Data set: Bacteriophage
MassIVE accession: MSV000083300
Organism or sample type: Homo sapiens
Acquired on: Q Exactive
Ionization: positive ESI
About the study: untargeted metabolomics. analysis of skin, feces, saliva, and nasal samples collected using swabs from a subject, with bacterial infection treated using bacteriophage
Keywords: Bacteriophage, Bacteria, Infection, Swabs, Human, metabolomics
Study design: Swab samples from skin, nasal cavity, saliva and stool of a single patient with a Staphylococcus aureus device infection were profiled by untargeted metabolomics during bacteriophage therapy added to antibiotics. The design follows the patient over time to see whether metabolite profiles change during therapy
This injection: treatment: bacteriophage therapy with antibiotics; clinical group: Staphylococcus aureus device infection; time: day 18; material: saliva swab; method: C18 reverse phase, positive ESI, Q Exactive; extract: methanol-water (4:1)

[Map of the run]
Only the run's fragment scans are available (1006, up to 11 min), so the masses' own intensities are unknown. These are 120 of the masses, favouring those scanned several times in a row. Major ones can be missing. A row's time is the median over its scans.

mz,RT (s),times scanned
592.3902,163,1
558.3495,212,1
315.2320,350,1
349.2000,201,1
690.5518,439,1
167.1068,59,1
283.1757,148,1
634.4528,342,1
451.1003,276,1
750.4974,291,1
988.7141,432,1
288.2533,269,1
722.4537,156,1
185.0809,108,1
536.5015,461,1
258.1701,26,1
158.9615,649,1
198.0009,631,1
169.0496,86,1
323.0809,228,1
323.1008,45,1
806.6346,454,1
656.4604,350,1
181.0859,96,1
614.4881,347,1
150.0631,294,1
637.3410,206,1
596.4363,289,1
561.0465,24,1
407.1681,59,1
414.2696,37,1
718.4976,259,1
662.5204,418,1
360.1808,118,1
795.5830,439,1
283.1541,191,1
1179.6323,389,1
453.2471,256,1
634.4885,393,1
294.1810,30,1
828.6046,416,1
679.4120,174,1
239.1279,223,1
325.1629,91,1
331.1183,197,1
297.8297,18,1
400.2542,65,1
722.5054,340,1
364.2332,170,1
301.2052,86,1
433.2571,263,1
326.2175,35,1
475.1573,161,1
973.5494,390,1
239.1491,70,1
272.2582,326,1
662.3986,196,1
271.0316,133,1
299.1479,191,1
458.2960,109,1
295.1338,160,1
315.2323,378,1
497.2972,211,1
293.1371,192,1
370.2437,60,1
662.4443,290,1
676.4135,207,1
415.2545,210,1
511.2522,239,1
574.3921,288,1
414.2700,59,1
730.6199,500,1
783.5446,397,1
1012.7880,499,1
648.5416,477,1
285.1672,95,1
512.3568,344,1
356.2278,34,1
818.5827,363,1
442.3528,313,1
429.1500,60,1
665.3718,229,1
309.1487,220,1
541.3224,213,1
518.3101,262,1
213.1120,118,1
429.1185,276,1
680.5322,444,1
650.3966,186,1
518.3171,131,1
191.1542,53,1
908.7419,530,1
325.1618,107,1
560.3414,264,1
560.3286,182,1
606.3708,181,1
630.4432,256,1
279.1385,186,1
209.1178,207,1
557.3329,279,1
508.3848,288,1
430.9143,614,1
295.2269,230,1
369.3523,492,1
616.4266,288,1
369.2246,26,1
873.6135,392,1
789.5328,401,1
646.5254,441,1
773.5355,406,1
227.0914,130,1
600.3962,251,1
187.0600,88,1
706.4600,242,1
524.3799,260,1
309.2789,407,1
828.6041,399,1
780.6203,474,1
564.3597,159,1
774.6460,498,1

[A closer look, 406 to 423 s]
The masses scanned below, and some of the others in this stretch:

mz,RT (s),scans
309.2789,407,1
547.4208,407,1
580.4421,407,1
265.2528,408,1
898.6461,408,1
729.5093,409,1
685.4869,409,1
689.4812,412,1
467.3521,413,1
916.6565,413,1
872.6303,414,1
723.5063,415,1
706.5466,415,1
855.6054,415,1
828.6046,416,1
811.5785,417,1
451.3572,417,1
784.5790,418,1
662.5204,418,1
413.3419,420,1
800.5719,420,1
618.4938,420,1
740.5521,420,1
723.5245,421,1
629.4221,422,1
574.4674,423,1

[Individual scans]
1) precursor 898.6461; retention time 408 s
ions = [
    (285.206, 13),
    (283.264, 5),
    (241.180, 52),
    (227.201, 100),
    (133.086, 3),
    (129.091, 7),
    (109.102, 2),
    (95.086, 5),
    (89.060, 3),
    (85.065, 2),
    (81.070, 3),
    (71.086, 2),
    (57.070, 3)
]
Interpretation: Ion formula probably C46H92NO15+.
Peak formulas, by exact mass:
  285.206 = C16H29O4+
  283.264 = C18H35O2+
  241.180 = C14H25O3+
  227.201 = C14H27O2+
  129.091 = C7H13O2+
  95.086 = C7H11+

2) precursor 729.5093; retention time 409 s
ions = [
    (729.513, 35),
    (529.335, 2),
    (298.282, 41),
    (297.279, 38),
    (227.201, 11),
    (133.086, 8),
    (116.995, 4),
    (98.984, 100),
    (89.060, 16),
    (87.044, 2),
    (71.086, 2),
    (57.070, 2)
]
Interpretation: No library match. No confident formula. Low-mass fragments fit 133.086 C6H13O3+, 89.060 C4H9O2+. Often a marker: 89.060 (polyethylene glycol unit); isomers are possible.

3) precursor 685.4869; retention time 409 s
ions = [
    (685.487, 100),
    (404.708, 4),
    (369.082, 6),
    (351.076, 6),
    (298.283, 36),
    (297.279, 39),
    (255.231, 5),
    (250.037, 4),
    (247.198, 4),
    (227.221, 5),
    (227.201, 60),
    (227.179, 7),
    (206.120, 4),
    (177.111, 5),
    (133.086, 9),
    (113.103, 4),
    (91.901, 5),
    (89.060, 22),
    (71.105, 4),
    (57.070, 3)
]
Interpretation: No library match. No confident formula. Low-mass fragments fit 133.086 C6H13O3+, 89.060 C4H9O2+, 57.070 C4H9+. Often a marker: 133.086 (polyethylene glycol unit), 89.060 (polyethylene glycol unit); isomers are possible.

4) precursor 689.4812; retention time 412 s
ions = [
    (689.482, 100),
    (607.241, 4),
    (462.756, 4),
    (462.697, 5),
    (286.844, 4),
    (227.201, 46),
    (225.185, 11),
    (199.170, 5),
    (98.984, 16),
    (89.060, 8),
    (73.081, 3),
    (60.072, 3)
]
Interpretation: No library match. Tentative formulas, best first: C35H70NaO11+ 0.19. Low-mass fragments fit 89.060 C4H9O2+. Often a marker: 89.060 (polyethylene glycol unit); isomers are possible.

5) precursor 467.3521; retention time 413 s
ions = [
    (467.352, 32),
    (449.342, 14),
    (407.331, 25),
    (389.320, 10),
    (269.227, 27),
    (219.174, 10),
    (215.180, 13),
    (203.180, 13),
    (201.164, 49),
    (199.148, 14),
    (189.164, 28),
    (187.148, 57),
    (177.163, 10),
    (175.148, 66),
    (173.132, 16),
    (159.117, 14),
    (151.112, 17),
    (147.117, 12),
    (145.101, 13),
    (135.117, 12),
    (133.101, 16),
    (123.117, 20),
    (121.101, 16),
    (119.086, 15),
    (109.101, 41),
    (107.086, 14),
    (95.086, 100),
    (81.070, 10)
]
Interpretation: Level 3: related to the [M+H-H2O]+ ion of methyl betulonate, C=C(C)C1CCC2(C(=O)OC)CCC3(C)C(CCC4C5(C)CCC(=O)C(C)(C)C5CCC43C)C12, with +O (+15.9949 Da). (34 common, 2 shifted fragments) That gives C31H47O3+. Most simply an extra oxygen (hydroxylated or oxidized form), position undetermined. The link is tentative.
Peak formulas, by exact mass:
  467.352 = C31H47O3+ precursor
  407.331 = C29H43O+ loss of C2H4O2
  219.174 = C15H23O+
  215.180 = C16H23+
  203.180 = C15H23+
  201.164 = C15H21+
  199.148 = C15H19+
  189.164 = C14H21+
  187.148 = C14H19+
  177.163 = C13H21+
  175.148 = C13H19+
  173.132 = C13H17+
  159.117 = C12H15+
  151.112 = C10H15O+
  147.117 = C11H15+
  145.101 = C11H13+
  135.117 = C10H15+
  133.101 = C10H13+
  123.117 = C9H15+
  121.101 = C9H13+
  119.086 = C9H11+
  109.101 = C8H13+
  107.086 = C8H11+
  95.086 = C7H11+
  81.070 = C6H9+

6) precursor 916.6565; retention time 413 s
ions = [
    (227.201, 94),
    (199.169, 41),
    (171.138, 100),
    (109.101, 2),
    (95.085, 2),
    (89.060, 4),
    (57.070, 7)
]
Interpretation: Likely formula C46H90O16 ([M+NH4]+, ion C46H94NO16+).
Peak formulas, by exact mass:
  227.201 = C14H27O2+
  199.169 = C12H23O2+
  171.138 = C10H19O2+
  57.070 = C4H9+
Possible structures for C46H90O16 [M+NH4]+ (probability):
  CCCCCCCCCCCC(=O)OCCOCCOCCOCCOCCOCCOCCOCCOCCOCCOCCOCCOCCOC(=O)CCCCCCC (in silico) 22%
  not listed 78%

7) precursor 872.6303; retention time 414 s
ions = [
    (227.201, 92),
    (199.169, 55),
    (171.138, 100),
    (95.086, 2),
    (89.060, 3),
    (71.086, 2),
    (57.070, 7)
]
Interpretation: [M+NH4]+ of C44H86O15; probably CCCCCCCCCCCC(=O)OCCOCCOCCOCCOCCOCCOCCOCCOCCOCCOCCOCCOC(=O)CCCCCCC or a near isomer.
Peak formulas, by exact mass:
  227.201 = C14H27O2+
  199.169 = C12H23O2+
  171.138 = C10H19O2+
  57.070 = C4H9+

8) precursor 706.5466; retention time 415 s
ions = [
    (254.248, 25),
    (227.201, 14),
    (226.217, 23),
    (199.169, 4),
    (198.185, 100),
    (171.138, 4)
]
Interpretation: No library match. Tentative formulas, best first: C38H76NO10+ 0.87. If C38H76NO10+: fragments: 254.248 C16H32NO+, 227.201 C14H27O2+, 226.217 C14H28NO+, 198.185 C12H24NO+.

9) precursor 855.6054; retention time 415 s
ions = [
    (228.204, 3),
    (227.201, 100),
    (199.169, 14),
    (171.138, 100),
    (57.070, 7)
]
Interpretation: Comes out with scan 7, and together they fit one molecule, C44H86O15, as [M+NH4]+ there and [M+H]+ here. [M+H]+ of C44H86O15; probably CCCCCCCCCCCC(=O)OCCOCCOCCOCCOCCOCCOCCOCCOCCOCCOCCOCCOC(=O)CCCCCCC or a near isomer.
Peak formulas, by exact mass:
  227.201 = C14H27O2+
  199.169 = C12H23O2+
  171.138 = C10H19O2+
  57.070 = C4H9+

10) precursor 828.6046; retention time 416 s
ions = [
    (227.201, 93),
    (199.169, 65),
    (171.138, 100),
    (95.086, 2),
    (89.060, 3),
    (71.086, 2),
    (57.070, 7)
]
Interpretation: [M+NH4]+ of C42H82O14; probably CCCCCCCCCCCC(=O)OCCOCCOCCOCCOCCOCCOCCOCCOCCOCCOCCOC(=O)CCCCCCC or a near isomer. Class: Glycerolipids.
Peak formulas, by exact mass:
  227.201 = C14H27O2+
  199.169 = C12H23O2+
  171.138 = C10H19O2+
  57.070 = C4H9+

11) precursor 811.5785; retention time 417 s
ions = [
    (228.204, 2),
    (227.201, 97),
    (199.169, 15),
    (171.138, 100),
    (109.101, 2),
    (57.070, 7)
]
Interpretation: Comes out with scan 10, and together they fit one molecule, C42H82O14, as [M+NH4]+ there and [M+H]+ here. [M+H]+ of C42H82O14; probably CCCCCCCCCCCC(=O)OCCOCCOCCOCCOCCOCCOCCOCCOCCOCCOCCOC(=O)CCCCCCC or a near isomer.
Peak formulas, by exact mass:
  227.201 = C14H27O2+
  199.169 = C12H23O2+
  171.138 = C10H19O2+
  57.070 = C4H9+

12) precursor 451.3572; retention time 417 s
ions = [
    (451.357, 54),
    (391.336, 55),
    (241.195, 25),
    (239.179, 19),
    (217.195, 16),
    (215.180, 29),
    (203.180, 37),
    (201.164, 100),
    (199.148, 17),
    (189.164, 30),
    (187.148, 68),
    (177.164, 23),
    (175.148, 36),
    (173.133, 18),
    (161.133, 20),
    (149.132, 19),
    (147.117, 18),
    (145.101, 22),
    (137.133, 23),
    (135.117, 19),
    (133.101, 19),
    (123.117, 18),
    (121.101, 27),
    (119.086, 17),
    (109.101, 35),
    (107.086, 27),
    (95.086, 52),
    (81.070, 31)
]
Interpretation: [M+H-H2O]+, C31H48O3, C1CC2(C)C(CCC3C4(C)CCC(=O)C(C)(C)C4CCC32C)C2C(C(=C)C)CCC12C(=O)OC, methyl betulonate [level 2] Isomers are not excluded.
Peak formulas, by exact mass:
  451.357 = C31H47O2+ precursor
  391.336 = C29H43+ loss of C2H4O2
  241.195 = C18H25+
  239.179 = C18H23+
  217.195 = C16H25+
  215.180 = C16H23+
  203.180 = C15H23+
  201.164 = C15H21+
  199.148 = C15H19+
  189.164 = C14H21+
  187.148 = C14H19+
  177.164 = C13H21+
  175.148 = C13H19+
  173.133 = C13H17+
  161.133 = C12H17+
  149.132 = C11H17+
  147.117 = C11H15+
  145.101 = C11H13+
  137.133 = C10H17+
  135.117 = C10H15+
  133.101 = C10H13+
  123.117 = C9H15+
  121.101 = C9H13+
  119.086 = C9H11+
  109.101 = C8H13+
  107.086 = C8H11+
  95.086 = C7H11+
  81.070 = C6H9+

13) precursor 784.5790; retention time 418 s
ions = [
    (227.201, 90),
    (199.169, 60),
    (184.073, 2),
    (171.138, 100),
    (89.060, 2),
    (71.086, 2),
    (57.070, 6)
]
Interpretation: [M+NH4]+ of C40H78O13; probably CCCCCCCCCCCC(=O)OCCOCCOCCOCCOCCOCCOCCOCCOCCOCCOC(=O)CCCCCCC or a near isomer. Class: Glycerolipids.
Peak formulas, by exact mass:
  227.201 = C14H27O2+
  199.169 = C12H23O2+
  171.138 = C10H19O2+
  57.070 = C4H9+

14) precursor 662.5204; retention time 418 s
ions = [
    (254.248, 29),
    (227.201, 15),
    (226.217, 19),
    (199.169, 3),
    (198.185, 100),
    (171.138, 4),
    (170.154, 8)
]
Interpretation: Level 4: C36H72NO9+.
Peak formulas, by exact mass:
  254.248 = C16H32NO+
  227.201 = C14H27O2+
  226.217 = C14H28NO+
  198.185 = C12H24NO+
  171.138 = C10H19O2+
  170.154 = C10H20NO+

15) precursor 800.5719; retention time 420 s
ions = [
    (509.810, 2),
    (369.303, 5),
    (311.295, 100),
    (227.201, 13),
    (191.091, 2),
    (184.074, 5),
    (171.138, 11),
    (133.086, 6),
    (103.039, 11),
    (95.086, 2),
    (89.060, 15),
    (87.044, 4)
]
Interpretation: [M+NH4]+ of C40H78O14; probably CCCCCCCCCCCCCCCCCC(=O)OCCOCCOCCOCCOCCOCCOCCOCCOCCOCCOCC(=O)O or a near isomer.
Peak formulas, by exact mass:
  311.295 = C20H39O2+
  227.201 = C14H27O2+
  171.138 = C10H19O2+
  133.086 = C6H13O3+
  103.039 = C4H7O3+
  89.060 = C4H9O2+
  87.044 = C4H7O2+

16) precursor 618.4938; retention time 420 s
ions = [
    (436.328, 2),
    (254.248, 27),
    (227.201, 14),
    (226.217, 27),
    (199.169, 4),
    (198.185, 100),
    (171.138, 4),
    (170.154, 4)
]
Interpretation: Level 4: C34H68NO8+.
Peak formulas, by exact mass:
  254.248 = C16H32NO+
  227.201 = C14H27O2+
  226.217 = C14H28NO+
  198.185 = C12H24NO+
  171.138 = C10H19O2+

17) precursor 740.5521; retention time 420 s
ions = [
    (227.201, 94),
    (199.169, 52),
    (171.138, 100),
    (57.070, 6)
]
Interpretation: [M+NH4]+ of C38H74O12; probably CCCCCCCCCCCC(=O)OCCOCCOCCOCCOCCOCCOCCOCCOCCOC(=O)CCCCCCC or a near isomer. Class: Glycerolipids.
Peak formulas, by exact mass:
  227.201 = C14H27O2+
  199.169 = C12H23O2+
  171.138 = C10H19O2+
  57.070 = C4H9+

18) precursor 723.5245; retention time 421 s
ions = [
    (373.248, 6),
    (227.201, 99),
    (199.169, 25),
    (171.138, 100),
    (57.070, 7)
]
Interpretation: Comes out with scan 17, and together they fit one molecule, C38H74O12, as [M+NH4]+ there and [M+H]+ here. So this ion is probably C38H75O12+.
Peak formulas, by exact mass:
  227.201 = C14H27O2+
  199.169 = C12H23O2+
  171.138 = C10H19O2+
  57.070 = C4H9+

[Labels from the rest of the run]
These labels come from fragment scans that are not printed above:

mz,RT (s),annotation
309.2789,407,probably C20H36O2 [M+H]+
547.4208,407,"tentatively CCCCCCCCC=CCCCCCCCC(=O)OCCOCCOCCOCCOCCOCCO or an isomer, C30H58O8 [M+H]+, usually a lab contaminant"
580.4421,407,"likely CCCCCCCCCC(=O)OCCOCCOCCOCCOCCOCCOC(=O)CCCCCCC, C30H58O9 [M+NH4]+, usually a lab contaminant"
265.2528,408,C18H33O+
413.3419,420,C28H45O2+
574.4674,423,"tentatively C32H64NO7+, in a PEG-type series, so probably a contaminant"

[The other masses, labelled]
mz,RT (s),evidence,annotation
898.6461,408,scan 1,tentatively C46H92NO15+
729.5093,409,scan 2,unassigned
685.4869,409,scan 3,unassigned
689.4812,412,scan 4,unassigned
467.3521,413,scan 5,C31H47O3+
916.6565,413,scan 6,probably C46H90O16 [M+NH4]+
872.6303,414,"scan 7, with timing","probably [M+NH4]+ of the molecule that gives 855.6054 (C44H86O15), usually a lab contaminant"
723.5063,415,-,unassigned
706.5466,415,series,"likely an ethoxylated polymer, one of a series 44.026 Da apart in neutral mass"
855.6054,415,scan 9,"likely CCCCCCCCCCCC(=O)OCCOCCOCCOCCOCCOCCOCCOCCOCCOCCOCCOCCOC(=O)CCCCCCC or an isomer, C44H86O15 [M+H]+, usually a lab contaminant"
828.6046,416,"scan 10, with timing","probably [M+NH4]+ of the molecule that gives 811.5785 (C42H82O14), usually a lab contaminant"
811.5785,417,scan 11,"likely CCCCCCCCCCCC(=O)OCCOCCOCCOCCOCCOCCOCCOCCOCCOCCOCCOC(=O)CCCCCCC or an isomer, C42H82O14 [M+H]+, usually a lab contaminant"
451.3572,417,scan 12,"putatively methyl betulonate, C31H48O3 [M+H-H2O]+"
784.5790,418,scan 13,"likely CCCCCCCCCCCC(=O)OCCOCCOCCOCCOCCOCCOCCOCCOCCOCCOC(=O)CCCCCCC or an isomer, C40H78O13 [M+NH4]+, usually a lab contaminant"
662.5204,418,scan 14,"C36H72NO9+, in a PEG-type series, so probably a contaminant"
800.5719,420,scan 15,"likely CCCCCCCCCCCCCCCCCC(=O)OCCOCCOCCOCCOCCOCCOCCOCCOCCOCCOCC(=O)O or an isomer, C40H78O14 [M+NH4]+, usually a lab contaminant"
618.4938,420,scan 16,"C34H68NO8+, in a PEG-type series, so probably a contaminant"
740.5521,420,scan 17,"likely CCCCCCCCCCCC(=O)OCCOCCOCCOCCOCCOCCOCCOCCOCCOC(=O)CCCCCCC or an isomer, C38H74O12 [M+NH4]+, usually a lab contaminant"
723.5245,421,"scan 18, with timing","probably [M+H]+ of the molecule that gives 740.5521 (C38H74O12), usually a lab contaminant"
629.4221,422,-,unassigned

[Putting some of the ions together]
- At 415 s, 2 masses probably come from one molecule, likely CCCCCCCCCCCC(=O)OCCOCCOCCOCCOCCOCCOCCOCCOCCOCCOCCOCCOC(=O)CCCCCCC or an isomer (C44H86O15), usually a lab contaminant: 855.6054 [M+H]+ and 872.6303 [M+NH4]+.
- At 417 s, 2 masses probably come from one molecule, likely CCCCCCCCCCCC(=O)OCCOCCOCCOCCOCCOCCOCCOCCOCCOCCOCCOC(=O)CCCCCCC or an isomer (C42H82O14), usually a lab contaminant: 811.5785 [M+H]+ and 828.6046 [M+NH4]+.
- At 420 s, 2 masses probably come from one molecule, likely CCCCCCCCCCCC(=O)OCCOCCOCCOCCOCCOCCOCCOCCOCCOC(=O)CCCCCCC or an isomer (C38H74O12), usually a lab contaminant: 740.5521 [M+NH4]+ and 723.5245 [M+H]+.